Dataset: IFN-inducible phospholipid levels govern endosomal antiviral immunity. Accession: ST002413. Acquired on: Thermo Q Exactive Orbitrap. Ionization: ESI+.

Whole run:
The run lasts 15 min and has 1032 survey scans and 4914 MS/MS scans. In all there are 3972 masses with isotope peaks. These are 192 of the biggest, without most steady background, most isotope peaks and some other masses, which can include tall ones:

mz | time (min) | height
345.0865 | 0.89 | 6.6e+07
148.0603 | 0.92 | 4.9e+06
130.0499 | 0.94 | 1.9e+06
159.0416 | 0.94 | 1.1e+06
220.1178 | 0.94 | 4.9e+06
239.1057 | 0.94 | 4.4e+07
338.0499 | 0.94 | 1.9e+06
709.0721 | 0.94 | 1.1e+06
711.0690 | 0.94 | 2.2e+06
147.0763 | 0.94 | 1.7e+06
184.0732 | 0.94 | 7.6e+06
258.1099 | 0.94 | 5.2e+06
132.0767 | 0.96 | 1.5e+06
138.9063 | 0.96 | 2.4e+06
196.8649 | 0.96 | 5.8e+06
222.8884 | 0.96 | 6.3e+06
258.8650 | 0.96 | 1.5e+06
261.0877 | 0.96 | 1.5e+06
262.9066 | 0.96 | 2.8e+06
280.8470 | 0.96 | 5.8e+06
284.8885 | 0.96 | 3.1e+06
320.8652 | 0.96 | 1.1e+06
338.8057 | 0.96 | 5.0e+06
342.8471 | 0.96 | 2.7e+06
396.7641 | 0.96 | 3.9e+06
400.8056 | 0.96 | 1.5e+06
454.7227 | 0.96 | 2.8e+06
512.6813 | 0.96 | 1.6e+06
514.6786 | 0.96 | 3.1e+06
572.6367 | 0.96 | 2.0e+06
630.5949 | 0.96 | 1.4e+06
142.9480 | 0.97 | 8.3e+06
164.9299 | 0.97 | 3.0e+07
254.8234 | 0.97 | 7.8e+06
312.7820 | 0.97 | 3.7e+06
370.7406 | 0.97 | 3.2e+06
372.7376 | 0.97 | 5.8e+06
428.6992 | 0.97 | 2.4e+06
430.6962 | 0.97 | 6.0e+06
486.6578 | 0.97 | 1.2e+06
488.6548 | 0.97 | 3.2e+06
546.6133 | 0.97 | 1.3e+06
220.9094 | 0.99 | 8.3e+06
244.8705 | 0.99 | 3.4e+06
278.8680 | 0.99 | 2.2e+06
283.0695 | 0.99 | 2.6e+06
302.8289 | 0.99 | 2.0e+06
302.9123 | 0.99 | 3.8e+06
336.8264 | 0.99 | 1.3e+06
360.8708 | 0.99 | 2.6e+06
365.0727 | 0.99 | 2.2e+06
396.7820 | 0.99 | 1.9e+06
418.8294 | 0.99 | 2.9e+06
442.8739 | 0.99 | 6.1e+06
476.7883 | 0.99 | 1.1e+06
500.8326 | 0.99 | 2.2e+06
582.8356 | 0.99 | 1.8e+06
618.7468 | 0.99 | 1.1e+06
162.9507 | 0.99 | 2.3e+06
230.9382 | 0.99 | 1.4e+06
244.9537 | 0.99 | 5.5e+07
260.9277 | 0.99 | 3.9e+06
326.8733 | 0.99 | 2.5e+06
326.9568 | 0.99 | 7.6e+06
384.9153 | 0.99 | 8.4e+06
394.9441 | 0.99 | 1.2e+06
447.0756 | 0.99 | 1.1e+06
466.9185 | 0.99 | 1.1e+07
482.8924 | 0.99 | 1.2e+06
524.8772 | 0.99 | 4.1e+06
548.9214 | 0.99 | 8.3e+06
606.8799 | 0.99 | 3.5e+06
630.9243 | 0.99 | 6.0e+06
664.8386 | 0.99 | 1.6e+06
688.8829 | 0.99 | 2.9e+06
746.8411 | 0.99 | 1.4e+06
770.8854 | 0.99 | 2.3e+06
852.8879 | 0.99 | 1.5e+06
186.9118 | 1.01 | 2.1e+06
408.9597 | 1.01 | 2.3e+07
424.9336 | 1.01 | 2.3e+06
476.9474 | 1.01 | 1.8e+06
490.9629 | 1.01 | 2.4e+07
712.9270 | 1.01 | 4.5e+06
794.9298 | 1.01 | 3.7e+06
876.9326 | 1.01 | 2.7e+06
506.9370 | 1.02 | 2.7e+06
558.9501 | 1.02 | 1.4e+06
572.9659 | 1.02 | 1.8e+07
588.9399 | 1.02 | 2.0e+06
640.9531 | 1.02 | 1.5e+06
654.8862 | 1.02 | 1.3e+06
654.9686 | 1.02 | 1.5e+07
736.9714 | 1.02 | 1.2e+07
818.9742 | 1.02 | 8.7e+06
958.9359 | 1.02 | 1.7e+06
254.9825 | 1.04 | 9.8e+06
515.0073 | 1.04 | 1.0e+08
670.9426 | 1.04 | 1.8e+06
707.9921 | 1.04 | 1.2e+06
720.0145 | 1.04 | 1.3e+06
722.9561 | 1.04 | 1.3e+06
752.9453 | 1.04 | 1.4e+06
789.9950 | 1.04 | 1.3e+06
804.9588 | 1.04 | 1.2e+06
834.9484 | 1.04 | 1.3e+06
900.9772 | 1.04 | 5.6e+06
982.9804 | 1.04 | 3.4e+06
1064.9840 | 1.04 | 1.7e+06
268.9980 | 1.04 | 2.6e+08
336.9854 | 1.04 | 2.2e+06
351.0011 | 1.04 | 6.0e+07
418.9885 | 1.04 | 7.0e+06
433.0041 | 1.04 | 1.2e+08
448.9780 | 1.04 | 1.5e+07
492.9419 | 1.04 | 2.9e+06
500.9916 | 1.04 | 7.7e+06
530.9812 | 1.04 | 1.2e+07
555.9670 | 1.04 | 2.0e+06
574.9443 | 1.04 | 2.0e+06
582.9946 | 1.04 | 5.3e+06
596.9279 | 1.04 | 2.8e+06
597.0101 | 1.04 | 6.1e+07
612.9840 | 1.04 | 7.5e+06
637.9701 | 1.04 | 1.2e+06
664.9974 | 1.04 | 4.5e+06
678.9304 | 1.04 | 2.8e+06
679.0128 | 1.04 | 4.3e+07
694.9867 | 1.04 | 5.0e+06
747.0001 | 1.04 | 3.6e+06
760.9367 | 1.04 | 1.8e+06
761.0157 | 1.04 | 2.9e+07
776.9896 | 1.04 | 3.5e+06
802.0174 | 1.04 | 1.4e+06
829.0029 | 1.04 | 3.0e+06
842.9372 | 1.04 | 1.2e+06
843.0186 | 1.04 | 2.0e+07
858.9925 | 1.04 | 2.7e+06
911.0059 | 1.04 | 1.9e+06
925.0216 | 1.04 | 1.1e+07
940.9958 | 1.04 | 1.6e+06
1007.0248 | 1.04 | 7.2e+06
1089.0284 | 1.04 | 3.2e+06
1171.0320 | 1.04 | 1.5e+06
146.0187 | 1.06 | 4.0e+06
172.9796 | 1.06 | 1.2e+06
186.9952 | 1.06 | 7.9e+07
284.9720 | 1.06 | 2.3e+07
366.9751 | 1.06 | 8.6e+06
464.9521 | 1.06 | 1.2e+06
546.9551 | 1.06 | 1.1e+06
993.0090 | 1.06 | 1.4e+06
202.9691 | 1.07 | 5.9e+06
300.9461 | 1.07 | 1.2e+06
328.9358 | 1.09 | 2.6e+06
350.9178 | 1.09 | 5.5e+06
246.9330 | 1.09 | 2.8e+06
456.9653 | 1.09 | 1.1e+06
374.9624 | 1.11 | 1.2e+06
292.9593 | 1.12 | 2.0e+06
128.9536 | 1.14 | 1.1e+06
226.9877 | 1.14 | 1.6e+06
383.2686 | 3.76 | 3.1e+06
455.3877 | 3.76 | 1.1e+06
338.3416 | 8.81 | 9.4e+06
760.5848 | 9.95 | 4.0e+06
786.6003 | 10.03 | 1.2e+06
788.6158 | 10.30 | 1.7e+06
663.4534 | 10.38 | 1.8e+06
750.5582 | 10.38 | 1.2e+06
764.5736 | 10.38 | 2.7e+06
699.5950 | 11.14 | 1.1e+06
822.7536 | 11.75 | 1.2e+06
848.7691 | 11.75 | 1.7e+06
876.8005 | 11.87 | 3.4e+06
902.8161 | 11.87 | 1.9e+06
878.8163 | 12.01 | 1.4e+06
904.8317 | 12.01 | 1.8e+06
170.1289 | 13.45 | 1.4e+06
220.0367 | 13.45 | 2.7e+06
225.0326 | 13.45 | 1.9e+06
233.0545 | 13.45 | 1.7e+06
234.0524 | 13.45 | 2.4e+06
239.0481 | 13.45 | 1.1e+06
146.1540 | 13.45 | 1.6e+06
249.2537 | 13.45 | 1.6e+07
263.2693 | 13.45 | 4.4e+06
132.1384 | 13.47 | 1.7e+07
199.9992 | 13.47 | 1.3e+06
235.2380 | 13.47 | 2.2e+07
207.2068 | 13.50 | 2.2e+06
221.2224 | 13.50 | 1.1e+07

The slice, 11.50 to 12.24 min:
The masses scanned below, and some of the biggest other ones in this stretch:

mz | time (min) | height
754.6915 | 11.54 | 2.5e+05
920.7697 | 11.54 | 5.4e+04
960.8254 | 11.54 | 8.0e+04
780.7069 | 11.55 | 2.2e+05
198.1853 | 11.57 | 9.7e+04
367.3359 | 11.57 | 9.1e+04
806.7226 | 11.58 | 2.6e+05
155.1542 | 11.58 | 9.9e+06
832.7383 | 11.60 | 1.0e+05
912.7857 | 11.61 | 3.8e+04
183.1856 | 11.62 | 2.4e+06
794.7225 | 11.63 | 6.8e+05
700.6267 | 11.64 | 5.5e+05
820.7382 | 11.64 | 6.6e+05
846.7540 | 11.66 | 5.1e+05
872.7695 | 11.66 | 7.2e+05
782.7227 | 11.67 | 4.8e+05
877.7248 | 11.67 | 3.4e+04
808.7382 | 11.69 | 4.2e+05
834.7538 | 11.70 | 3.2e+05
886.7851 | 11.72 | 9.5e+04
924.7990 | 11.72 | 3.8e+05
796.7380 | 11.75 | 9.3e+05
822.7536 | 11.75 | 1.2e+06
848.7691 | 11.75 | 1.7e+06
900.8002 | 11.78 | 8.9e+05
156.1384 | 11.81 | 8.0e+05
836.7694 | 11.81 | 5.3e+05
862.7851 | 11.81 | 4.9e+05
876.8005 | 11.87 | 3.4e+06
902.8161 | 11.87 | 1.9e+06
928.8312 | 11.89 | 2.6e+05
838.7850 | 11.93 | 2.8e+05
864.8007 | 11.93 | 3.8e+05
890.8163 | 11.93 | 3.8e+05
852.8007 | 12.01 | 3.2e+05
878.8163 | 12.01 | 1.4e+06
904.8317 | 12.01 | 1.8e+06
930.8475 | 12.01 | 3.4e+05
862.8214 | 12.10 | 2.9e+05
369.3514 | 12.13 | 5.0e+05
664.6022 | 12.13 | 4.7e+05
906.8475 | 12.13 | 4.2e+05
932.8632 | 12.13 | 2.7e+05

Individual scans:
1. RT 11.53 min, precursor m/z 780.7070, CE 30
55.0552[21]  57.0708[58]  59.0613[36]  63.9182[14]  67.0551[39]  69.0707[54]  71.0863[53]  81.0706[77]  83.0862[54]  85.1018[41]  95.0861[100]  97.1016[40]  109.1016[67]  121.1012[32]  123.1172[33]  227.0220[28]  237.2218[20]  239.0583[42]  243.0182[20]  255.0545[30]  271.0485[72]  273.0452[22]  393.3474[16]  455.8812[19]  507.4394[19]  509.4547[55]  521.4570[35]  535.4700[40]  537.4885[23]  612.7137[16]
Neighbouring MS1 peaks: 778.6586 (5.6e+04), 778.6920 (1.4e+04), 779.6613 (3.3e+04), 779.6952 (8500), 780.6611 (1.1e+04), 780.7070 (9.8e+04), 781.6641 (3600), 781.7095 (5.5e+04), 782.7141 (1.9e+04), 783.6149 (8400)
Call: The ion is C48H94NO6+. Class: Glycerolipids.
Peaks: 55.0552 = C4H7+; 57.0708 = C4H9+; 67.0551 = C5H7+; 69.0707 = C5H9+; 71.0863 = C5H11+; 81.0706 = C6H9+; 83.0862 = C6H11+; 85.1018 = C6H13+; 95.0861 = C7H11+; 97.1016 = C7H13+; 109.1016 = C8H13+; 121.1012 = C9H13+; 123.1172 = C9H15+; 237.2218 = C16H29O+; 521.4570 = C33H61O4+; 537.4885 = C34H65O4+

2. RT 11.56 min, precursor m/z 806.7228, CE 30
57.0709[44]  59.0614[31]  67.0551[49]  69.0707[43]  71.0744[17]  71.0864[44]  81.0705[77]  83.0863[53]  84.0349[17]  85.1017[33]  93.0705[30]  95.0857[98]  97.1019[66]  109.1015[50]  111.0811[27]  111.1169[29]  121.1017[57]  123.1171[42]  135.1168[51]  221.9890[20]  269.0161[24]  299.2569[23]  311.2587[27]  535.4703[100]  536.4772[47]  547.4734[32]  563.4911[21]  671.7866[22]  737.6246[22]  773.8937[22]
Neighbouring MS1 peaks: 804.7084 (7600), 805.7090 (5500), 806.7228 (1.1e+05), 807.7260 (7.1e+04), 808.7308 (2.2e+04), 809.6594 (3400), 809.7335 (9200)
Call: The ion is C50H96NO6+. Class: Glycerolipids.
Peaks: 57.0709 = C4H9+; 67.0551 = C5H7+; 69.0707 = C5H9+; 71.0864 = C5H11+; 81.0705 = C6H9+; 83.0863 = C6H11+; 85.1017 = C6H13+; 93.0705 = C7H9+; 95.0857 = C7H11+; 97.1019 = C7H13+; 109.1015 = C8H13+; 111.0811 = C7H11O+; 111.1169 = C8H15+; 121.1017 = C9H13+; 123.1171 = C9H15+; 135.1168 = C10H15+; 311.2587 = C19H35O3+; 547.4734 = C35H63O4+; 563.4911 = C35H65NO4+•

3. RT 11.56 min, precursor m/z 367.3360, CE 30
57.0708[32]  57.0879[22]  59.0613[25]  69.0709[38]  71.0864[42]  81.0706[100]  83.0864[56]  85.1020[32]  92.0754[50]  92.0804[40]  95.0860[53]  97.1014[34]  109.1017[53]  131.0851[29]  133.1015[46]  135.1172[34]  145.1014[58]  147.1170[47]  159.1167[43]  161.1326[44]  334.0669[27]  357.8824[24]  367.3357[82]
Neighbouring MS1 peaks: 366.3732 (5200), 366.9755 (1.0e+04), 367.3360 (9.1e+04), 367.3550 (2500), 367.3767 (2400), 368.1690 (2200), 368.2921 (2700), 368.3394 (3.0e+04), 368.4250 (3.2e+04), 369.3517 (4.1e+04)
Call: The ion is C27H43+. Class: Steroids and steroid derivatives.
Chance of each structure: 4beta-hydroxy-cholesterol (LMST01010014), CC(C)CCCC(C)C1CCC2C3CC=C4C(O)C(O)CCC4(C)C3CCC12C as [M+H-2H2O]+, p=31%; 7alpha-Hydroxycholesterol, CC(C)CCCC(C)C1CCC2C3C(O)C=C4CC(O)CCC4(C)C3CCC12C as [M+H-2H2O]+, p=8%; Previtamin D3, CC1=C(C=CC2=CCCC3(C)C2CCC3C(C)CCCC(C)C)CC(O)CC1 as [M+H-H2O]+, p=3%; 20S-Hydroxycholesterol, CC(C)CCCC(C)(O)C1CCC2C3CC=C4CC(O)CCC4(C)C3CCC21C as [M+H-2H2O]+, p=3%; CC(C)CCCC(C)C1CCC2C3CC(O)C4=CC(O)CCC4(C)C3CCC12C as [M+H-2H2O]+, p=3%; other, p=52%
Peaks: 57.0708 = C4H9+; 69.0709 = C5H9+; 71.0864 = C5H11+; 81.0706 = C6H9+; 83.0864 = C6H11+; 85.1020 = C6H13+; 95.0860 = C7H11+; 97.1014 = C7H13+; 109.1017 = C8H13+; 131.0851 = C10H11+; 133.1015 = C10H13+; 135.1172 = C10H15+; 145.1014 = C11H13+; 147.1170 = C11H15+; 159.1167 = C12H15+; 161.1326 = C12H17+; 367.3357 = C27H43+ (precursor)

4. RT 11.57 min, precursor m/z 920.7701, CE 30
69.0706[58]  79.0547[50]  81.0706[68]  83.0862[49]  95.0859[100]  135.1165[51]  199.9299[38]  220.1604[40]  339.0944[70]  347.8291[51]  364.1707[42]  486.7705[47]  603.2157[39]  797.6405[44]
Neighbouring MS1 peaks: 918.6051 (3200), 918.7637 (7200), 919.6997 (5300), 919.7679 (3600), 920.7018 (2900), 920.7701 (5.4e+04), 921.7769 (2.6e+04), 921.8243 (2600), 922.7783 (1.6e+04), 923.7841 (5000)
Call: Tentative composition C59H102NO6+.
Peaks: 69.0706 = C5H9+; 79.0547 = C6H7+; 81.0706 = C6H9+; 83.0862 = C6H11+; 95.0859 = C7H11+; 135.1165 = C10H15+

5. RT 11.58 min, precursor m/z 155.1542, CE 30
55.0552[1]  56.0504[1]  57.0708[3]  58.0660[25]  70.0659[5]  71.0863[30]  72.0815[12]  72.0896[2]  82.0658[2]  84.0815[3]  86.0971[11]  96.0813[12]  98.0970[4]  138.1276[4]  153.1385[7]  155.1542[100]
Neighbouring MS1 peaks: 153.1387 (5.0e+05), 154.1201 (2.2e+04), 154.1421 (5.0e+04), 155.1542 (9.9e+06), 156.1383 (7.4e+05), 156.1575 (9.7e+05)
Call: The ion is C9H19N2+.
Peaks: 56.0504 = C3H6N+ (loss of C6H13N); 57.0708 = C4H9+ (loss of C5H10N2); 58.0660 = C3H8N+ (loss of C6H11N); 70.0659 = C4H8N+ (loss of C5H11N); 71.0863 = C5H11+ (loss of C4H8N2); 72.0815 = C4H10N+ (loss of C5H9N); 82.0658 = C5H8N+ (loss of C4H11N); 84.0815 = C5H10N+ (loss of C4H9N); 86.0971 = C5H12N+ (loss of C4H7N); 96.0813 = C6H10N+ (loss of C3H9N); 98.0970 = C6H12N+ (loss of C3H7N); 138.1276 = C9H16N+ (loss of NH3); 155.1542 = C9H19N2+ (precursor)

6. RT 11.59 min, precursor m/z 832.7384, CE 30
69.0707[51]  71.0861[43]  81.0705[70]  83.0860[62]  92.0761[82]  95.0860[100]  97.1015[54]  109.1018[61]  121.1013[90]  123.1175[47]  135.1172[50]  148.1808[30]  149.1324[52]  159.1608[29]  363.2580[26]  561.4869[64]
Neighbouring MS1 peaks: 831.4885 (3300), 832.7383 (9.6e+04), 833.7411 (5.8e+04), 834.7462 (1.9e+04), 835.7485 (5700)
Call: The ion is C52H98NO6+. Class: Glycerolipids.
Peaks: 69.0707 = C5H9+; 71.0861 = C5H11+; 81.0705 = C6H9+; 83.0860 = C6H11+; 95.0860 = C7H11+; 97.1015 = C7H13+; 109.1018 = C8H13+; 121.1013 = C9H13+; 123.1175 = C9H15+; 135.1172 = C10H15+; 149.1324 = C11H17+; 363.2580 = C25H33NO+•

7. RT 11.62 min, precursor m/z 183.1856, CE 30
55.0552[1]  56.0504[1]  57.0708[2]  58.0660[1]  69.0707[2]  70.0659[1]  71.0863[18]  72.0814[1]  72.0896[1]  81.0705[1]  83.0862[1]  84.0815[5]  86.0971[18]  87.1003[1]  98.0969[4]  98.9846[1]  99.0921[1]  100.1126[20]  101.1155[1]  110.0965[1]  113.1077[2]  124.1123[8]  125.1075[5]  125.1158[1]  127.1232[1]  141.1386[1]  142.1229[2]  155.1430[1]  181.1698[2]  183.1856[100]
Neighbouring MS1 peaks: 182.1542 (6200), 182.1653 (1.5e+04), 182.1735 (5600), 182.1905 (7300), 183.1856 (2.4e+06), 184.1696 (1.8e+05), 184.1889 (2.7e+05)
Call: The ion is C11H23N2+.
Peaks: 56.0504 = C3H6N+; 57.0708 = C4H9+; 58.0660 = C3H8N+; 69.0707 = C5H9+; 70.0659 = C4H8N+; 71.0863 = C5H11+; 72.0814 = C4H10N+; 83.0862 = C6H11+; 84.0815 = C5H10N+ (loss of C6H13N); 86.0971 = C5H12N+ (loss of C6H11N); 98.0969 = C6H12N+ (loss of C5H11N); 99.0921 = C5H11N2+ (loss of C6H12); 100.1126 = C6H14N+ (loss of C5H9N); 113.1077 = C6H13N2+ (loss of C5H10); 124.1123 = C8H14N+ (loss of C3H9N); 125.1075 = C7H13N2+ (loss of C4H10); 127.1232 = C7H15N2+ (loss of C4H8); 141.1386 = C8H17N2+ (loss of C3H6); 183.1856 = C11H23N2+ (precursor)

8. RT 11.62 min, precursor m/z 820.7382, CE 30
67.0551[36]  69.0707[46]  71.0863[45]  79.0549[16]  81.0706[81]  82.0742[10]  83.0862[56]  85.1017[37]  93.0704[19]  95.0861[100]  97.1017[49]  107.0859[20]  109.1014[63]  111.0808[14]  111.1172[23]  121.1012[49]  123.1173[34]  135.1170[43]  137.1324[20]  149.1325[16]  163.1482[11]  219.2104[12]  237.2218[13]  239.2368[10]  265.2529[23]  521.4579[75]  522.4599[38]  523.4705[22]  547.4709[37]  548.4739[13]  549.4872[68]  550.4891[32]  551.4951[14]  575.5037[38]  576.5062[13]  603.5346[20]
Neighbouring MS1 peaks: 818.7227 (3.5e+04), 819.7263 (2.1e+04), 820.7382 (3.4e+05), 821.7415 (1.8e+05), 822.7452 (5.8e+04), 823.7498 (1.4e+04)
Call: [M+NH4]+ of TG 48:2, C51H94O6 (rule-based lipid annotation).
Peaks: 67.0551 = C5H7+; 69.0707 = C5H9+; 71.0863 = C5H11+; 79.0549 = C6H7+; 81.0706 = C6H9+; 83.0862 = C6H11+; 85.1017 = C6H13+; 93.0704 = C7H9+; 95.0861 = C7H11+; 97.1017 = C7H13+; 107.0859 = C8H11+; 109.1014 = C8H13+; 111.0808 = C7H11O+; 111.1172 = C8H15+; 121.1012 = C9H13+; 123.1173 = C9H15+; 135.1170 = C10H15+; 137.1324 = C10H17+; 149.1325 = C11H17+; 163.1482 = C12H19+; 219.2104 = C16H27+; 237.2218 = C16H29O+; 239.2368 = C16H31O+; 265.2529 = C18H33O+; 521.4579 = C33H61O4+; 575.5037 = C37H67O4+; 603.5346 = C39H71O4+

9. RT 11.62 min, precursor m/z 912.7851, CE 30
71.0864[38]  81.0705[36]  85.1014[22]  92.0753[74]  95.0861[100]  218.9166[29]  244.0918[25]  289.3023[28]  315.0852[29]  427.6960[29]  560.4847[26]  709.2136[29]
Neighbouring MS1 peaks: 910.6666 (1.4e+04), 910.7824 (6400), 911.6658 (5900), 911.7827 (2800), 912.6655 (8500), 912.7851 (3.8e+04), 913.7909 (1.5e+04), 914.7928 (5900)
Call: Small ions: 95.0861 C7H11+, 85.1014 C6H13+, 81.0705 C6H9+.

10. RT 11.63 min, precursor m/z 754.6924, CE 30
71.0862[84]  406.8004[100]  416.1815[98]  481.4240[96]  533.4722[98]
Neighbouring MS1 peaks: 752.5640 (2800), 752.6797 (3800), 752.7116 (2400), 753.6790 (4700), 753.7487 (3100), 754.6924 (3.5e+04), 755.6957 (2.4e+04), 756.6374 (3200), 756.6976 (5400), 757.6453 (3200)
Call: Tentative composition C46H92NO6+. Some main peaks are unassigned, so the spectrum may be mixed.

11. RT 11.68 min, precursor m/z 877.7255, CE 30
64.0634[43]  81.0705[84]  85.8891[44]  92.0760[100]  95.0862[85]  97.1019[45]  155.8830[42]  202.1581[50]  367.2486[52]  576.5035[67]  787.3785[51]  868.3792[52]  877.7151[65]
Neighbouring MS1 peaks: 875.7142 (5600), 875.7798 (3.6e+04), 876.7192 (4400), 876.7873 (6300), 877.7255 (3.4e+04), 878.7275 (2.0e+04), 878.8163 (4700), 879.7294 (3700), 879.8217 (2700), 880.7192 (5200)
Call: The ion is C55H98NaO6+. Another ion of the same compound would help confirm this.

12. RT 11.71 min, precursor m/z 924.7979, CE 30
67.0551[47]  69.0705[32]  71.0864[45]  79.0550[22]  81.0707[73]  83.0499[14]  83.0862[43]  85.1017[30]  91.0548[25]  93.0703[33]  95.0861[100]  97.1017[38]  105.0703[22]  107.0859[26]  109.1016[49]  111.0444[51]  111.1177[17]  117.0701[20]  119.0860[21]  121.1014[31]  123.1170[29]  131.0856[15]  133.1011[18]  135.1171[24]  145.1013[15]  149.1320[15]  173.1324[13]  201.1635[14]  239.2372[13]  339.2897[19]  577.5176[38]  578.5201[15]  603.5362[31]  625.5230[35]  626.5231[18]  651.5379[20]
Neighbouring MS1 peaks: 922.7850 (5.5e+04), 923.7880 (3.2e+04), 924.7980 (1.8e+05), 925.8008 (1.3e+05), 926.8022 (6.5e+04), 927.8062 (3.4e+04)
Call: triacylglycerol; TG 56:6; C59H102O6; [M+NH4]+. Sum composition; the individual chains are not resolved.
Peaks: 67.0551 = C5H7+; 69.0705 = C5H9+; 71.0864 = C5H11+; 79.0550 = C6H7+; 81.0707 = C6H9+; 83.0499 = C5H7O+; 83.0862 = C6H11+; 85.1017 = C6H13+; 91.0548 = C7H7+; 93.0703 = C7H9+; 95.0861 = C7H11+; 97.1017 = C7H13+; 105.0703 = C8H9+; 107.0859 = C8H11+; 109.1016 = C8H13+; 111.0444 = C6H7O2+; 111.1177 = C8H15+; 117.0701 = C9H9+; 119.0860 = C9H11+; 121.1014 = C9H13+; 123.1170 = C9H15+; 131.0856 = C10H11+; 133.1011 = C10H13+; 135.1171 = C10H15+; 145.1013 = C11H13+; 149.1320 = C11H17+; 173.1324 = C13H17+; 201.1635 = C15H21+; 239.2372 = C16H31O+; 339.2897 = C21H39O3+; 603.5362 = C39H71O4+; 625.5230 = C41H69O4+; 651.5379 = C43H71O4+

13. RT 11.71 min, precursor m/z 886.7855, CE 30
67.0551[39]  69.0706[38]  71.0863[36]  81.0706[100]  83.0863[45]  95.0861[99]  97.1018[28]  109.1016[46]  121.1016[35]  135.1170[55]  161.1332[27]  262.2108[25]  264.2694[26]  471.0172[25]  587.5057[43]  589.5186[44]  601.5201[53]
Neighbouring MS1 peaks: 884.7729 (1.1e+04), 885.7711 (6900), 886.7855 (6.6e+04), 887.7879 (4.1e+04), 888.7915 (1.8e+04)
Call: The ion is C56H104NO6+. Class: Glycerolipids.
Peaks: 67.0551 = C5H7+; 69.0706 = C5H9+; 71.0863 = C5H11+; 81.0706 = C6H9+; 83.0863 = C6H11+; 95.0861 = C7H11+; 97.1018 = C7H13+; 109.1016 = C8H13+; 121.1016 = C9H13+; 135.1170 = C10H15+; 161.1332 = C12H17+; 264.2694 = C18H34N+; 587.5057 = C38H67O4+; 601.5201 = C39H69O4+

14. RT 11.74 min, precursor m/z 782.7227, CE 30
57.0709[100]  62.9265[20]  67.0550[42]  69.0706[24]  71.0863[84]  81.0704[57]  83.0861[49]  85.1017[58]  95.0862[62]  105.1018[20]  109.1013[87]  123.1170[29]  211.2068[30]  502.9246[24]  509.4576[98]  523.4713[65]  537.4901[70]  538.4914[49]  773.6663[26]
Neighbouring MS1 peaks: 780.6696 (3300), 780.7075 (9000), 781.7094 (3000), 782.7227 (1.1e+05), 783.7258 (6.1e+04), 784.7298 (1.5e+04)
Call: [M+NH4]+ of TG 45:0, C48H92O6 (rule-based lipid annotation). Sum composition; the individual chains are not resolved.
Peaks: 57.0709 = C4H9+; 67.0550 = C5H7+; 69.0706 = C5H9+; 71.0863 = C5H11+; 81.0704 = C6H9+; 83.0861 = C6H11+; 85.1017 = C6H13+; 95.0862 = C7H11+; 109.1013 = C8H13+; 123.1170 = C9H15+; 211.2068 = C14H27O+; 509.4576 = C32H61O4+; 537.4901 = C34H65O4+

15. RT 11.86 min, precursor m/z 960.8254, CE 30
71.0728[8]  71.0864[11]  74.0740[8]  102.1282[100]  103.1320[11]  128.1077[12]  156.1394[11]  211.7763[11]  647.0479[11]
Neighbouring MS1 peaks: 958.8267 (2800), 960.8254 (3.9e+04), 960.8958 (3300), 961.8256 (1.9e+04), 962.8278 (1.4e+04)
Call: Small ions: 128.1077 C7H14NO+, 102.1282 C6H16N+.

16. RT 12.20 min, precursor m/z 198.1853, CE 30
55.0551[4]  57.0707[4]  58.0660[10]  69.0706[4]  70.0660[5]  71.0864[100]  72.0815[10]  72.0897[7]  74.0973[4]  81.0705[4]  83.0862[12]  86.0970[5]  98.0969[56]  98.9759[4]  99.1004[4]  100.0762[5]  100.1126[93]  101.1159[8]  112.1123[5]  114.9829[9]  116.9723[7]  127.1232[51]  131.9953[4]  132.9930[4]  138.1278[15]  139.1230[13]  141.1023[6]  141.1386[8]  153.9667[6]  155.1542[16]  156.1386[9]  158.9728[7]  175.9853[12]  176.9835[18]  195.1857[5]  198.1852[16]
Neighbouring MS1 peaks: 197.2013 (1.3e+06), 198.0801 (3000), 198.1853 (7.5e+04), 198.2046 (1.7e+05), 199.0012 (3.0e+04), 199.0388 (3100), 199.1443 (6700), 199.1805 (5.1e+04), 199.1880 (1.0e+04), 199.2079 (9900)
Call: C12H24NO+; most likely C12H23NO as [M+H]+. No structure assigned.
Peaks: 58.0660 = C3H8N+; 69.0706 = C5H9+; 70.0660 = C4H8N+; 71.0864 = C5H11+; 72.0815 = C4H10N+; 74.0973 = C4H12N+; 81.0705 = C6H9+; 83.0862 = C6H11+; 86.0970 = C5H12N+; 98.0969 = C6H12N+; 100.0762 = C5H10NO+ (loss of C7H14); 100.1126 = C6H14N+ (loss of C6H10O); 112.1123 = C7H14N+ (loss of C5H10O); 138.1278 = C9H16N+ (loss of C3H8O); 156.1386 = C9H18NO+ (loss of C3H6); 198.1852 = C12H24NO+ (precursor)

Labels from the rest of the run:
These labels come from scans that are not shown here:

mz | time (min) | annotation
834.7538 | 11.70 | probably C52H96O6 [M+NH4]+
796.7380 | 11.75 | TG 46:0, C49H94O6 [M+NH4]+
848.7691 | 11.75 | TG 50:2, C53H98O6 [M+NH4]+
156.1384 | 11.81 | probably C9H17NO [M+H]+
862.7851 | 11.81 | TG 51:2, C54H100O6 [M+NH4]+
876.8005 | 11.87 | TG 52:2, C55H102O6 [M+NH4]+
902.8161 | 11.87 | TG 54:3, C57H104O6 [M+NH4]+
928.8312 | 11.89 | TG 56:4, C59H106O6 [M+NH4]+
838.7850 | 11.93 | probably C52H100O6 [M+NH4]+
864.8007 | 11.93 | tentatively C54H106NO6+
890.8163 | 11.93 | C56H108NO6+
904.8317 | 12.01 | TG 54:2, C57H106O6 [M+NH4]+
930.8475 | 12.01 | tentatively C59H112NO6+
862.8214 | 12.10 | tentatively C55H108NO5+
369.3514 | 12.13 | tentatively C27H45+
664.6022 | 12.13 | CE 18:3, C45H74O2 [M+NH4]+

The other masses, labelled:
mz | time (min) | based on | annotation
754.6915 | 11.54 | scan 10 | tentatively C46H92NO6+ (the spectrum may be mixed)
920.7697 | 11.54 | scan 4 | tentatively C59H102NO6+
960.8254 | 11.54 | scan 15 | not assigned
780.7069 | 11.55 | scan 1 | C48H94NO6+
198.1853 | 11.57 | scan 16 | probably C12H23NO [M+H]+
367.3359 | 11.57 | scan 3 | C27H43+
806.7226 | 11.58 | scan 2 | C50H96NO6+
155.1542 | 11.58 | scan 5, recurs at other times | C9H19N2+ (perhaps background, or a peak's tail)
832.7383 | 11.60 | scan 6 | C52H98NO6+
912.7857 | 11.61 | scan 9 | not assigned
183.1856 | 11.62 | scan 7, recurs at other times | C11H23N2+ (perhaps background, or a peak's tail)
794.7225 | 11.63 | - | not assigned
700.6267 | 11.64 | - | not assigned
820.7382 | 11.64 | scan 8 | TG 48:2, C51H94O6 [M+NH4]+
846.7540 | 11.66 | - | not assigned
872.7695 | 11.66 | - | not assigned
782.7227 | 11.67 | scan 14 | TG 45:0, C48H92O6 [M+NH4]+
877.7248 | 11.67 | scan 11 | probably C55H98NaO6+
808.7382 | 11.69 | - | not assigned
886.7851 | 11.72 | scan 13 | C56H104NO6+
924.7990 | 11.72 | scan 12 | TG 56:6, C59H102O6 [M+NH4]+
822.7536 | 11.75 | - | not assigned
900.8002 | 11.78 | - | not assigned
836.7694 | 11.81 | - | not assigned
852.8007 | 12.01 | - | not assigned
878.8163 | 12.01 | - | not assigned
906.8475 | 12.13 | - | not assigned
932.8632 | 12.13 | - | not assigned